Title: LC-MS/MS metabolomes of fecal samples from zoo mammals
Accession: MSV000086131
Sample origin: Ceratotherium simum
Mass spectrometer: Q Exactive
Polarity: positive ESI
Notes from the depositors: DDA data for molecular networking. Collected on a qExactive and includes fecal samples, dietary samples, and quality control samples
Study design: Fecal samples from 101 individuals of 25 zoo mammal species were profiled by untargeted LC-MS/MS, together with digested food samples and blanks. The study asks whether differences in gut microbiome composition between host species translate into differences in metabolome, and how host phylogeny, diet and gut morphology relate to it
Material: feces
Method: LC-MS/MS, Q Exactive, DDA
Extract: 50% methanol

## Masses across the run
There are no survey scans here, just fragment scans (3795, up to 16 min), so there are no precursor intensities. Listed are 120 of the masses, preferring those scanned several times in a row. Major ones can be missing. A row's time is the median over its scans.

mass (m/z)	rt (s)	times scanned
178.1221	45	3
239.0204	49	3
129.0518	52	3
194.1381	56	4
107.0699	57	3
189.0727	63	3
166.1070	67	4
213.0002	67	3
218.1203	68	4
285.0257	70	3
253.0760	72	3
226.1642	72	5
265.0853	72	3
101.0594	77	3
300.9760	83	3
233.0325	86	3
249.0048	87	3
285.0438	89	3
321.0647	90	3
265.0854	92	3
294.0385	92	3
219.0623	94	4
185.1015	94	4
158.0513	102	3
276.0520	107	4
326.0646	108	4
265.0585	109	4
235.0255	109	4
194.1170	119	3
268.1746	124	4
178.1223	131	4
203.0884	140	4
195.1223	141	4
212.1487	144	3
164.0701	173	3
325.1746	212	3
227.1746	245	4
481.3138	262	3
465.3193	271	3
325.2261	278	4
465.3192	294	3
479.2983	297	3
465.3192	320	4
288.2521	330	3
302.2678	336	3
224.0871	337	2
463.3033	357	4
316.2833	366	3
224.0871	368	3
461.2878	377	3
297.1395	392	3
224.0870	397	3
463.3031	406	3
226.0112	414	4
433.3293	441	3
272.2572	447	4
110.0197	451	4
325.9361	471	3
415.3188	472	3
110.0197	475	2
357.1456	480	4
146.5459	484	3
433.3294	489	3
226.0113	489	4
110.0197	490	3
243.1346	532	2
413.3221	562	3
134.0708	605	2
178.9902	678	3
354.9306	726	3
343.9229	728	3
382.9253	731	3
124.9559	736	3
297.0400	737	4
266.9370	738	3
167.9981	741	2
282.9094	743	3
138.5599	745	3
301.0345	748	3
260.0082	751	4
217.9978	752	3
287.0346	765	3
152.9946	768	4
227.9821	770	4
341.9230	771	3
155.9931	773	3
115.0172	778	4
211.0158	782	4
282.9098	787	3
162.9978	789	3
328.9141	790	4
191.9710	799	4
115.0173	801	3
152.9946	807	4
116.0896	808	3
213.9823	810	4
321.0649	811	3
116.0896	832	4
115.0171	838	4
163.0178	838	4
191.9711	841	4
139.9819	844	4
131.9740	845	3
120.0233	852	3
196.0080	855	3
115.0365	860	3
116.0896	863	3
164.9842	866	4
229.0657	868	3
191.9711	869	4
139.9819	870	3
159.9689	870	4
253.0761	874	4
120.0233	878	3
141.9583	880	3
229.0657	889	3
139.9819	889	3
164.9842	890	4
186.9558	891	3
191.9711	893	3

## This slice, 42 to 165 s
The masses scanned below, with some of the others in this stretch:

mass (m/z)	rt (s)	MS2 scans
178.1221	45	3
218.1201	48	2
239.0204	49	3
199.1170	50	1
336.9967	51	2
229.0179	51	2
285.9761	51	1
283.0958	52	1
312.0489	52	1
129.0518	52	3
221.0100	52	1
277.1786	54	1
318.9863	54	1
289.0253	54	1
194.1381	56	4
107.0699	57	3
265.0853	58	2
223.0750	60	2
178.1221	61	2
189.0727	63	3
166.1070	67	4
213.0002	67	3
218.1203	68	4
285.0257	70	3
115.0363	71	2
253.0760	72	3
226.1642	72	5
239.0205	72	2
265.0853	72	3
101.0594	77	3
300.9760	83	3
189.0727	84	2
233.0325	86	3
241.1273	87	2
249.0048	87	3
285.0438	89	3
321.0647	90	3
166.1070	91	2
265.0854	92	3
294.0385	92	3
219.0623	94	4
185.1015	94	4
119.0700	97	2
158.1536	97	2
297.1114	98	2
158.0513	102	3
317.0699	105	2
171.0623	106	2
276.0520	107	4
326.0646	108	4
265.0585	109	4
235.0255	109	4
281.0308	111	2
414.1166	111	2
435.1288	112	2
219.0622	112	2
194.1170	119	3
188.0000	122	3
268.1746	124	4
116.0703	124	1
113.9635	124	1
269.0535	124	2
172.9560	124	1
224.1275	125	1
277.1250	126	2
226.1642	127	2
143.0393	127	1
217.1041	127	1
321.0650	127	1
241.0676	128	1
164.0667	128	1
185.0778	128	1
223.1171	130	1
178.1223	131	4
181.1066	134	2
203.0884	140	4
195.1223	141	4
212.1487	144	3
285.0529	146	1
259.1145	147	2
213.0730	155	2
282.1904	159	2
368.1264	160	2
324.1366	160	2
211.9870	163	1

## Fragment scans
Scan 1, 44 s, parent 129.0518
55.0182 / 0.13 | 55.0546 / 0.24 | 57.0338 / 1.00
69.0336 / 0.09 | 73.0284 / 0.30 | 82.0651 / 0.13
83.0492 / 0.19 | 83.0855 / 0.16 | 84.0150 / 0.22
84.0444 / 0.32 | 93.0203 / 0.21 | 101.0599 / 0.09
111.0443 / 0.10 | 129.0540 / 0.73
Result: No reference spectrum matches. No confident formula. By mass alone: 84.0444 C4H6NO+, 73.0284 C3H5O2+, 57.0338 C3H5O+, 55.0182 C3H3O+.

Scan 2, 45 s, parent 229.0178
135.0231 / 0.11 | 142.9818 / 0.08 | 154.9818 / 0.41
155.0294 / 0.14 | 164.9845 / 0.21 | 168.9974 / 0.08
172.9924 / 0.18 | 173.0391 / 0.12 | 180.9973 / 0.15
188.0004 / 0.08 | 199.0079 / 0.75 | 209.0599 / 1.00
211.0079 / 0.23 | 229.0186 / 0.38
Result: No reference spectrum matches. No confident formula. Losses from the precursor: H2O to 211.0079, CH2O to 199.0079.

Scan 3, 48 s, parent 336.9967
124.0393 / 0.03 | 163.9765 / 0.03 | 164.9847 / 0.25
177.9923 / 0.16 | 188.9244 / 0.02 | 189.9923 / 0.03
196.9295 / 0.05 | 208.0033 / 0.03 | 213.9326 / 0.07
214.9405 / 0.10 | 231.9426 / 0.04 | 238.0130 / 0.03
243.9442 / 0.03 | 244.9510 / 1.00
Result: Likely inorganic or metal-containing ion. (p = 0.80)

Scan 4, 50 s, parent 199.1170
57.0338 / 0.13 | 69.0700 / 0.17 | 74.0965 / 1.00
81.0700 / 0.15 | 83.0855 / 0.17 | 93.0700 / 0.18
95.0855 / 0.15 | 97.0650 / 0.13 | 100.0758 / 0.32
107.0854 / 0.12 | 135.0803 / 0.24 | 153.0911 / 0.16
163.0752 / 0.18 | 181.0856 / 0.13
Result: The ion is C7H19O6+. Another ion of the same compound would help confirm this. Some main peaks are unassigned, so the spectrum may be mixed.

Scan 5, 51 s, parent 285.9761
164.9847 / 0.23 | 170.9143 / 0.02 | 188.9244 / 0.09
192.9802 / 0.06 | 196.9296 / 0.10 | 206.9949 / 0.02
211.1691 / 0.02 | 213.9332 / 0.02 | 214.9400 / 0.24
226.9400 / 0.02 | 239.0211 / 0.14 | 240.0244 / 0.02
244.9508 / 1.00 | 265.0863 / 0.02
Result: Likely inorganic or metal-containing ion. (p = 0.80)

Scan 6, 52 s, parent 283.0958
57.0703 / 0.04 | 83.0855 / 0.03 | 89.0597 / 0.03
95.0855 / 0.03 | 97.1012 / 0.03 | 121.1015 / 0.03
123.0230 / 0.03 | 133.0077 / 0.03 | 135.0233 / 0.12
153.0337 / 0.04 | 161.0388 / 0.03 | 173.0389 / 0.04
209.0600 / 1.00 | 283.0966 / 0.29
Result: Best ion formula, uncertain: C17H15O4+. The call may need more than this one scan. (p = 0.63).
Fragment ions:
  m/z 283.0966 C17H15O4+ precursor
  m/z 209.0600 C14H9O2+ (loss of C3H6O2)

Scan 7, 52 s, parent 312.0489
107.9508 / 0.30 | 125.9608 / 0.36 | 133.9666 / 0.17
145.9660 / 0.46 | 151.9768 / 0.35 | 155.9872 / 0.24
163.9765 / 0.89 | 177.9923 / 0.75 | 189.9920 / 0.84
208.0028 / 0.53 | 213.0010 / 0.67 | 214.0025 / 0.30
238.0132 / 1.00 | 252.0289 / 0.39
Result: Reads as iron adduct ion (FeC9H20O8+). (p = 0.84)

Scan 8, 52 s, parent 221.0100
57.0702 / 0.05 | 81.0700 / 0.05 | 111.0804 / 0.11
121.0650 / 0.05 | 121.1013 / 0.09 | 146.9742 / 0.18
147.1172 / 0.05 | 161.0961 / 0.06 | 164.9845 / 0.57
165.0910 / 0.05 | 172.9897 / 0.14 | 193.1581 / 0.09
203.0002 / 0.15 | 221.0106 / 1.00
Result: Reads as iron adduct ion (FeC6H13O5+). (p = 0.71)

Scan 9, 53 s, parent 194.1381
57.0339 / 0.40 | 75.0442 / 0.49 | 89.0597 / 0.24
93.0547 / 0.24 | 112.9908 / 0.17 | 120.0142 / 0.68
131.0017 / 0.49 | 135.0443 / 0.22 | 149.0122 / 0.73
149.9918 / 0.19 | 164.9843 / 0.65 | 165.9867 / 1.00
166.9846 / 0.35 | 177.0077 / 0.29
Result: Best ion formula, uncertain: C8H20NO4+. Some main peaks are unassigned, so the spectrum may be mixed.

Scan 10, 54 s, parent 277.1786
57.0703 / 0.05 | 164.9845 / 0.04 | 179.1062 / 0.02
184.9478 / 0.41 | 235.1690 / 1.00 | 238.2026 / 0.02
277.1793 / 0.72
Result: Best ion formula, uncertain: C17H25O3+. (p = 0.68).
Ranked candidates for C17H24O3 [M+H]+:
  (2,6-ditert-butyl-4-formylphenyl) acetate, CC(=O)Oc1c(C(C)(C)C)cc(C=O)cc1C(C)(C)C, p=0.14
  (2,4-ditert-butyl-6-formylphenyl) acetate, CC(=O)Oc1c(C=O)cc(C(C)(C)C)cc1C(C)(C)C, p=0.05
  not listed, p=0.81
Fragment ions:
  m/z 277.1793 C17H25O3+ precursor
  m/z 235.1690 C15H23O2+ (loss of C2H2O)
  m/z 57.0703 C4H9+

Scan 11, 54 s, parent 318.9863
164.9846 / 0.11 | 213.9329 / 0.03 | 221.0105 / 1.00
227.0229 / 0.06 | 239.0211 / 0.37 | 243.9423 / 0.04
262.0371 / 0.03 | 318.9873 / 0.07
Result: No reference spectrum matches. No confident formula. Losses from the precursor: HPO3 to 239.0211, H3PO4 to 221.0105.

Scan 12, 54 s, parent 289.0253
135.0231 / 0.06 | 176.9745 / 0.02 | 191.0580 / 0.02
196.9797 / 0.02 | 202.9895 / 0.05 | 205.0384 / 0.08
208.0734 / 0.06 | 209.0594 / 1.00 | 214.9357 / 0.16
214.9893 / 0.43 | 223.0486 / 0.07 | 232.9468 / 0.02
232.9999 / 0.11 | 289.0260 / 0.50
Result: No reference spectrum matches. Ranked ion formulas (unconfirmed): C14H10O5P+, score 0.20; C15H10ClO4+, score 0.09. Losses from the precursor: HPO3 to 209.0594.

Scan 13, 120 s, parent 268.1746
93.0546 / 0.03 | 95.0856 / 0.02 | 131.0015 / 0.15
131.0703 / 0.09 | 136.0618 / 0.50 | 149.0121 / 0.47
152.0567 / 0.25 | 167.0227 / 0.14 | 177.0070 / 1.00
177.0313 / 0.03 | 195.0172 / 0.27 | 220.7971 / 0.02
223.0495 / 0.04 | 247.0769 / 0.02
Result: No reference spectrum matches. No confident formula.

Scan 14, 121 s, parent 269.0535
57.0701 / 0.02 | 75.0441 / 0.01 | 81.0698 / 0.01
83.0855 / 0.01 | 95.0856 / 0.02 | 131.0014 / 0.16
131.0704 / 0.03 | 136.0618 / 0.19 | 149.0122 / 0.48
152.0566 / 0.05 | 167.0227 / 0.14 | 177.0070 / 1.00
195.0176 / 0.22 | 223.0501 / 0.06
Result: Likely metal adduct ion. This scan alone may not settle the call. (p = 0.75)

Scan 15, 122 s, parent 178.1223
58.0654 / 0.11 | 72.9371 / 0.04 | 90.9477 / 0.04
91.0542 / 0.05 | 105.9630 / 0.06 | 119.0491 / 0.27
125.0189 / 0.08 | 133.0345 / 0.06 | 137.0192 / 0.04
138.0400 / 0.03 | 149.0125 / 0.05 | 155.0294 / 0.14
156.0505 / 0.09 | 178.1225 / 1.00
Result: Best ion formula, uncertain: C11H16NO+.

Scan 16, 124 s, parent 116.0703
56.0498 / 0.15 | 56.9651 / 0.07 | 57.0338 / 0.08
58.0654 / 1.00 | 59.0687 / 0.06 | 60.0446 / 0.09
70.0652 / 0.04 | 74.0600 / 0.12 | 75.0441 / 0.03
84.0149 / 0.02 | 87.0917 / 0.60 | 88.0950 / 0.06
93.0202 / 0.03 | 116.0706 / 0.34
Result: Ion C5H10NO2+, likely [M+H]+ of C5H9NO2; structure open. (p = 0.86).
Fragment ions:
  m/z 116.0706 C5H10NO2+ precursor
  m/z 74.0600 C3H8NO+ (loss of C2H2O)
  m/z 70.0652 C4H8N+ (loss of CH2O2)
  m/z 60.0446 C2H6NO+ (loss of C3H4O)
  m/z 58.0654 C3H8N+ (loss of C2H2O2)
  m/z 57.0338 C3H5O+ (loss of C2H5NO)
  m/z 56.0498 C3H6N+ (loss of C2H4O2)

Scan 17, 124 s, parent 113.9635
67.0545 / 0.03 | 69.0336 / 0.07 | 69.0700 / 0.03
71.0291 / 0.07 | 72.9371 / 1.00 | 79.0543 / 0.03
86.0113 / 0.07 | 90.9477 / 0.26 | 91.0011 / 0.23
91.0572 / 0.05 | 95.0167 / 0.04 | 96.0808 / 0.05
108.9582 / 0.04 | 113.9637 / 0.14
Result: Reads as iron adduct ion (FeC2H4NO+). (p = 0.97)

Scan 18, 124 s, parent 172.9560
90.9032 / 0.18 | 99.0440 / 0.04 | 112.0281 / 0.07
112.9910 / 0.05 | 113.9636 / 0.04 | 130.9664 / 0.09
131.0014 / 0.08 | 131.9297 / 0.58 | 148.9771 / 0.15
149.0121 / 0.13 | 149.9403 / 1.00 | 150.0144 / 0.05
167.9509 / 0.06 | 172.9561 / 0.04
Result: Likely inorganic or metal-containing ion. (p = 0.80)

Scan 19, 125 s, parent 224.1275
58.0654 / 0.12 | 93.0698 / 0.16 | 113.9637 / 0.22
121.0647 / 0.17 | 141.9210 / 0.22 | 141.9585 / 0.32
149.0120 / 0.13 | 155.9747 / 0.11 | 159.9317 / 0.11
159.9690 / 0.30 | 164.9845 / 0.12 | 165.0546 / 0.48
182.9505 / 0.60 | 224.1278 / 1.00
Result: Best ion formula, uncertain: C12H18NO3+. This scan alone may not settle the call. Some main peaks are unassigned, so the spectrum may be mixed.

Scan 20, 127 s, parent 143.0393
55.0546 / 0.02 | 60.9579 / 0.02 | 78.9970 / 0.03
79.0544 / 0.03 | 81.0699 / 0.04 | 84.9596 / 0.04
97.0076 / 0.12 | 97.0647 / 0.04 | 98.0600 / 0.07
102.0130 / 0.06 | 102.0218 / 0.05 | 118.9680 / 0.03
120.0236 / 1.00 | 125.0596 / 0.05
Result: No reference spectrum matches. No confident formula. By mass alone: 98.0600 C5H8NO+.

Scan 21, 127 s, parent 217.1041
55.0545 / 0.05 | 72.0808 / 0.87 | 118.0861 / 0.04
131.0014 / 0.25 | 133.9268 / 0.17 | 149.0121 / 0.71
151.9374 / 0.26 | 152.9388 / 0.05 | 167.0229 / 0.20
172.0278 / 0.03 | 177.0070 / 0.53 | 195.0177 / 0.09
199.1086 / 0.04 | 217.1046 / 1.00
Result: Best ion formula, uncertain: C8H18NaO5+. The call may need more than this one scan. Some main peaks are unassigned, so the spectrum may be mixed.

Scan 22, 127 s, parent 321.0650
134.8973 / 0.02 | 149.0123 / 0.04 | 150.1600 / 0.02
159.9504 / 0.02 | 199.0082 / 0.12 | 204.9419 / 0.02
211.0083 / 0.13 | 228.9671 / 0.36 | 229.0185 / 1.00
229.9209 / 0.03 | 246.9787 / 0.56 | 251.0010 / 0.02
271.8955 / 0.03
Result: Reads as iron adduct ion (FeC15H18N2ONa+). This scan alone may not settle the call. (p = 0.71)

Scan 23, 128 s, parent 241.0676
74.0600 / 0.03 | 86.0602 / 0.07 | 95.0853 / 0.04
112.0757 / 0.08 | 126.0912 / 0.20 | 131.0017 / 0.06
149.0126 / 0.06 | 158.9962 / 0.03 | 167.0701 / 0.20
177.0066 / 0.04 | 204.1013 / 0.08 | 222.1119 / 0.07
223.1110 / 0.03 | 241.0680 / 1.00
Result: Best ion formula, uncertain: C9H14NaO6+. The call may need more than this one scan.

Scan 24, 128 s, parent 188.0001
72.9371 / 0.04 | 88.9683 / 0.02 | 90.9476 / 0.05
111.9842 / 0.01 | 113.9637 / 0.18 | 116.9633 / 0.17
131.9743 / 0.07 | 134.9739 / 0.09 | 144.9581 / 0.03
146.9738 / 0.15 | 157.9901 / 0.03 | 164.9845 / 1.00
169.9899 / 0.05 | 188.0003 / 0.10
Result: Likely inorganic or metal-containing ion. (p = 0.80)

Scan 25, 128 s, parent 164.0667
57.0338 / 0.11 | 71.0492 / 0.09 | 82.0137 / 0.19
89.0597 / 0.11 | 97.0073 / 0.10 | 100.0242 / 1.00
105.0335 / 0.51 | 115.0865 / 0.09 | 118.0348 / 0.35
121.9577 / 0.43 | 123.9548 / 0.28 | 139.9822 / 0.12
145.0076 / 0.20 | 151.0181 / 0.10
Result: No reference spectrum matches. No confident formula. By mass alone: 89.0597 C4H9O2+, 71.0492 C4H7O+, 57.0338 C3H5O+.

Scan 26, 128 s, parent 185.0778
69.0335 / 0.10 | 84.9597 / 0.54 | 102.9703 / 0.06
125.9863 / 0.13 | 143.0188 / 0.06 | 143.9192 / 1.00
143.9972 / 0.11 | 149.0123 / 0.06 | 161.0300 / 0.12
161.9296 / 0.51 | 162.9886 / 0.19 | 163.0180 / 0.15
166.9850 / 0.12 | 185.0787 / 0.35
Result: Best ion formula, uncertain: C7H14NaO4+. Some main peaks are unassigned, so the spectrum may be mixed.

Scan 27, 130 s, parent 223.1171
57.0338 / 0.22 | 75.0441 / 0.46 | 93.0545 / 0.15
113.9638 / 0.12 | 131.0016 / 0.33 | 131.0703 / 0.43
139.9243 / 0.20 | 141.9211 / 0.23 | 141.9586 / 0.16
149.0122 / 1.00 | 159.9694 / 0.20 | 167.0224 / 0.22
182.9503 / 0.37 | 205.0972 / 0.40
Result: Best ion formula, uncertain: C9H19O6+. The call may need more than this one scan. Some main peaks are unassigned, so the spectrum may be mixed.

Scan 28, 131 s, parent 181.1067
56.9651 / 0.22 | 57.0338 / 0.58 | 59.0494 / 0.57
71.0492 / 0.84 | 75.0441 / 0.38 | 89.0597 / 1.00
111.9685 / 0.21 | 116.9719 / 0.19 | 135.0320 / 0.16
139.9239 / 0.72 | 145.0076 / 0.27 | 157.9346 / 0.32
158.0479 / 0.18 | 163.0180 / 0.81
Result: Ion C7H17O5+, likely [M+H]+ of C7H16O5; structure open. This scan alone may not settle the call. (p = 0.79).
Fragment ions:
  m/z 89.0597 C4H9O2+ (loss of C3H8O3)
  m/z 75.0441 C3H7O2+ (loss of C4H10O3)
  m/z 71.0492 C4H7O+
  m/z 59.0494 C3H7O+ (loss of C4H10O4)
  m/z 57.0338 C3H5O+

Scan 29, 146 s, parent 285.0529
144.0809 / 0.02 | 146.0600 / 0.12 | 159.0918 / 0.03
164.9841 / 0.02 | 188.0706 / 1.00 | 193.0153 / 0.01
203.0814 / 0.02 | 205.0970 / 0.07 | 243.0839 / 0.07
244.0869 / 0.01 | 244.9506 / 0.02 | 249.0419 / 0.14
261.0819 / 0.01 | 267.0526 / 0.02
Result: Likely 3-(1H-indol-3-yl)-2-(sulfoamino)propanoic acid, O=C(O)C(Cc1c[nH]c2ccccc12)NS(=O)(=O)O (C11H12N2O5S, [M+H]+). (p = 0.72).
Ranked candidates for C11H12N2O5S [M+H]+:
  3-(1H-indol-3-yl)-2-(sulfoamino)propanoic acid, O=C(O)C(Cc1c[nH]c2ccccc12)NS(=O)(=O)O, p=0.72
  not listed, p=0.28
Fragment ions:
  m/z 205.0970 C11H13N2O2+ (*NC(Cc1c[nH]c2ccccc12)C(=O)O)
  m/z 188.0706 C11H10NO2+ (*C(Cc1c[nH]c2ccccc12)C(=O)O)
  m/z 146.0600 C9H8NO+ (loss of C2H5NO4S)

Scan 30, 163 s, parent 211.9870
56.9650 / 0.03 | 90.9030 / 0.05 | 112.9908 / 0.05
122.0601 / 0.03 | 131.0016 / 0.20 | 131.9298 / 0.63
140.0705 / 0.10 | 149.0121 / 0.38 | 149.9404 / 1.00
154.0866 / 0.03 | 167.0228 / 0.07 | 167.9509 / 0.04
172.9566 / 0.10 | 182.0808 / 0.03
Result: Reads as iron adduct ion (FeC3H11N3O2Cl+). (p = 0.68)

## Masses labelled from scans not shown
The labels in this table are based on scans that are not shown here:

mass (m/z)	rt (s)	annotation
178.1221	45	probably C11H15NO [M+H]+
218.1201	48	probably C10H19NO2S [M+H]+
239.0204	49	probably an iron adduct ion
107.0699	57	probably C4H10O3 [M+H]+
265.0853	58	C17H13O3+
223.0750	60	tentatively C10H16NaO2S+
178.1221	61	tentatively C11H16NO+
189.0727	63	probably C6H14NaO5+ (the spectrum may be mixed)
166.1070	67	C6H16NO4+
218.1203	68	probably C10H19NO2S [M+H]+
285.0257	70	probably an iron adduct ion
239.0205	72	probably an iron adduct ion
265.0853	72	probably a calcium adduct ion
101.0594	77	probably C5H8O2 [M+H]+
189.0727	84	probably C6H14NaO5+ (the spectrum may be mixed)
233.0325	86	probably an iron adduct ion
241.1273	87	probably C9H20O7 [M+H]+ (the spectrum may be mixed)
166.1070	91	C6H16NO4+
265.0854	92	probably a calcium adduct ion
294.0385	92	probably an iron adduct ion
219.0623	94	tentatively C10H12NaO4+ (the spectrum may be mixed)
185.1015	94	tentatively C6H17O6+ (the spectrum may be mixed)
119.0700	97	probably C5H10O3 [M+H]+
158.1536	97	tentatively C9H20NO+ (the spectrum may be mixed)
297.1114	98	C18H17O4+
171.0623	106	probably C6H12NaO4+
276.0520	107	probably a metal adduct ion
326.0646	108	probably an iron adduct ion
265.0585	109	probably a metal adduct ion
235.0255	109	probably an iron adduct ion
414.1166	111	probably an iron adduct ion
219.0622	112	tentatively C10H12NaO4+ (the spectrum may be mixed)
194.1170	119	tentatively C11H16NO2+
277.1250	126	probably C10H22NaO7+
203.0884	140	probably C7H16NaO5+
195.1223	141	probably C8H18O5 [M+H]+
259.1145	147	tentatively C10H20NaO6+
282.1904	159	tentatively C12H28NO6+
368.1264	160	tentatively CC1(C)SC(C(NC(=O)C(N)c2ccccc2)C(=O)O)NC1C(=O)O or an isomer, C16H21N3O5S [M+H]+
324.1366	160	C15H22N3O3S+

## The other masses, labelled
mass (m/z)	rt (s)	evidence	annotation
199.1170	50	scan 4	probably C7H19O6+ (the spectrum may be mixed)
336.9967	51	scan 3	probably an inorganic or metal-containing ion
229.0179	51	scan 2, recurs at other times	unlabelled (perhaps background, or a peak's tail)
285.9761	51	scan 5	probably an inorganic or metal-containing ion
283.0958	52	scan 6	tentatively C17H15O4+
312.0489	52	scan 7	probably an iron adduct ion
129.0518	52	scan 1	unlabelled
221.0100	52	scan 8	probably an iron adduct ion
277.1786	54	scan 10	tentatively C17H25O3+
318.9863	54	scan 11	unlabelled
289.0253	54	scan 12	unlabelled
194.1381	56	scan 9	tentatively C8H20NO4+ (the spectrum may be mixed)
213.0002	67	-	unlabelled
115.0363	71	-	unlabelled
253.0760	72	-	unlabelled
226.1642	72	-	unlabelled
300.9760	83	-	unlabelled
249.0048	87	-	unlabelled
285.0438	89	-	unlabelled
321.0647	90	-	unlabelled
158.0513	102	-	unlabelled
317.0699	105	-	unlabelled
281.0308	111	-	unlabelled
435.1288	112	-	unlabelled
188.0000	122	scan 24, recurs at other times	probably an inorganic or metal-containing ion (perhaps background, or a peak's tail)
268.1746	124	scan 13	unlabelled
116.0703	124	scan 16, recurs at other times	probably C5H9NO2 [M+H]+ (perhaps background, or a peak's tail)
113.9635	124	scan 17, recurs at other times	probably an iron adduct ion (perhaps background, or a peak's tail)
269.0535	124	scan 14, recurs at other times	probably a metal adduct ion (perhaps background, or a peak's tail)
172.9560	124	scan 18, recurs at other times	probably an inorganic or metal-containing ion (perhaps background, or a peak's tail)
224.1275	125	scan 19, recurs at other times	tentatively C12H18NO3+ (the spectrum may be mixed) (perhaps background, or a peak's tail)
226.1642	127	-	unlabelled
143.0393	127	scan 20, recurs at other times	unlabelled (perhaps background, or a peak's tail)
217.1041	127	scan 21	tentatively C8H18NaO5+ (the spectrum may be mixed)
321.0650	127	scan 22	probably an iron adduct ion
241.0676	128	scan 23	tentatively C9H14NaO6+
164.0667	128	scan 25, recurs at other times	unlabelled (perhaps background, or a peak's tail)
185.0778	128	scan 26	tentatively C7H14NaO4+ (the spectrum may be mixed)
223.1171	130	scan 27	tentatively C9H19O6+ (the spectrum may be mixed)
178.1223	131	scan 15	tentatively C11H16NO+
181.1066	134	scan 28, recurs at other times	probably C7H16O5 [M+H]+ (perhaps background, or a peak's tail)
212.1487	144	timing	probably [M+NH4]+ of the molecule that gives 195.1223 (C8H18O5)
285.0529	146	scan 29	likely 3-(1H-indol-3-yl)-2-(sulfoamino)propanoic acid, C11H12N2O5S [M+H]+
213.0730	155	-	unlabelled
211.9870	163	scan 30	probably an iron adduct ion

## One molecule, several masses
- At 141 s, 2 masses probably come from one molecule, C8H18O5: 195.1223 [M+H]+ and 212.1487 [M+NH4]+.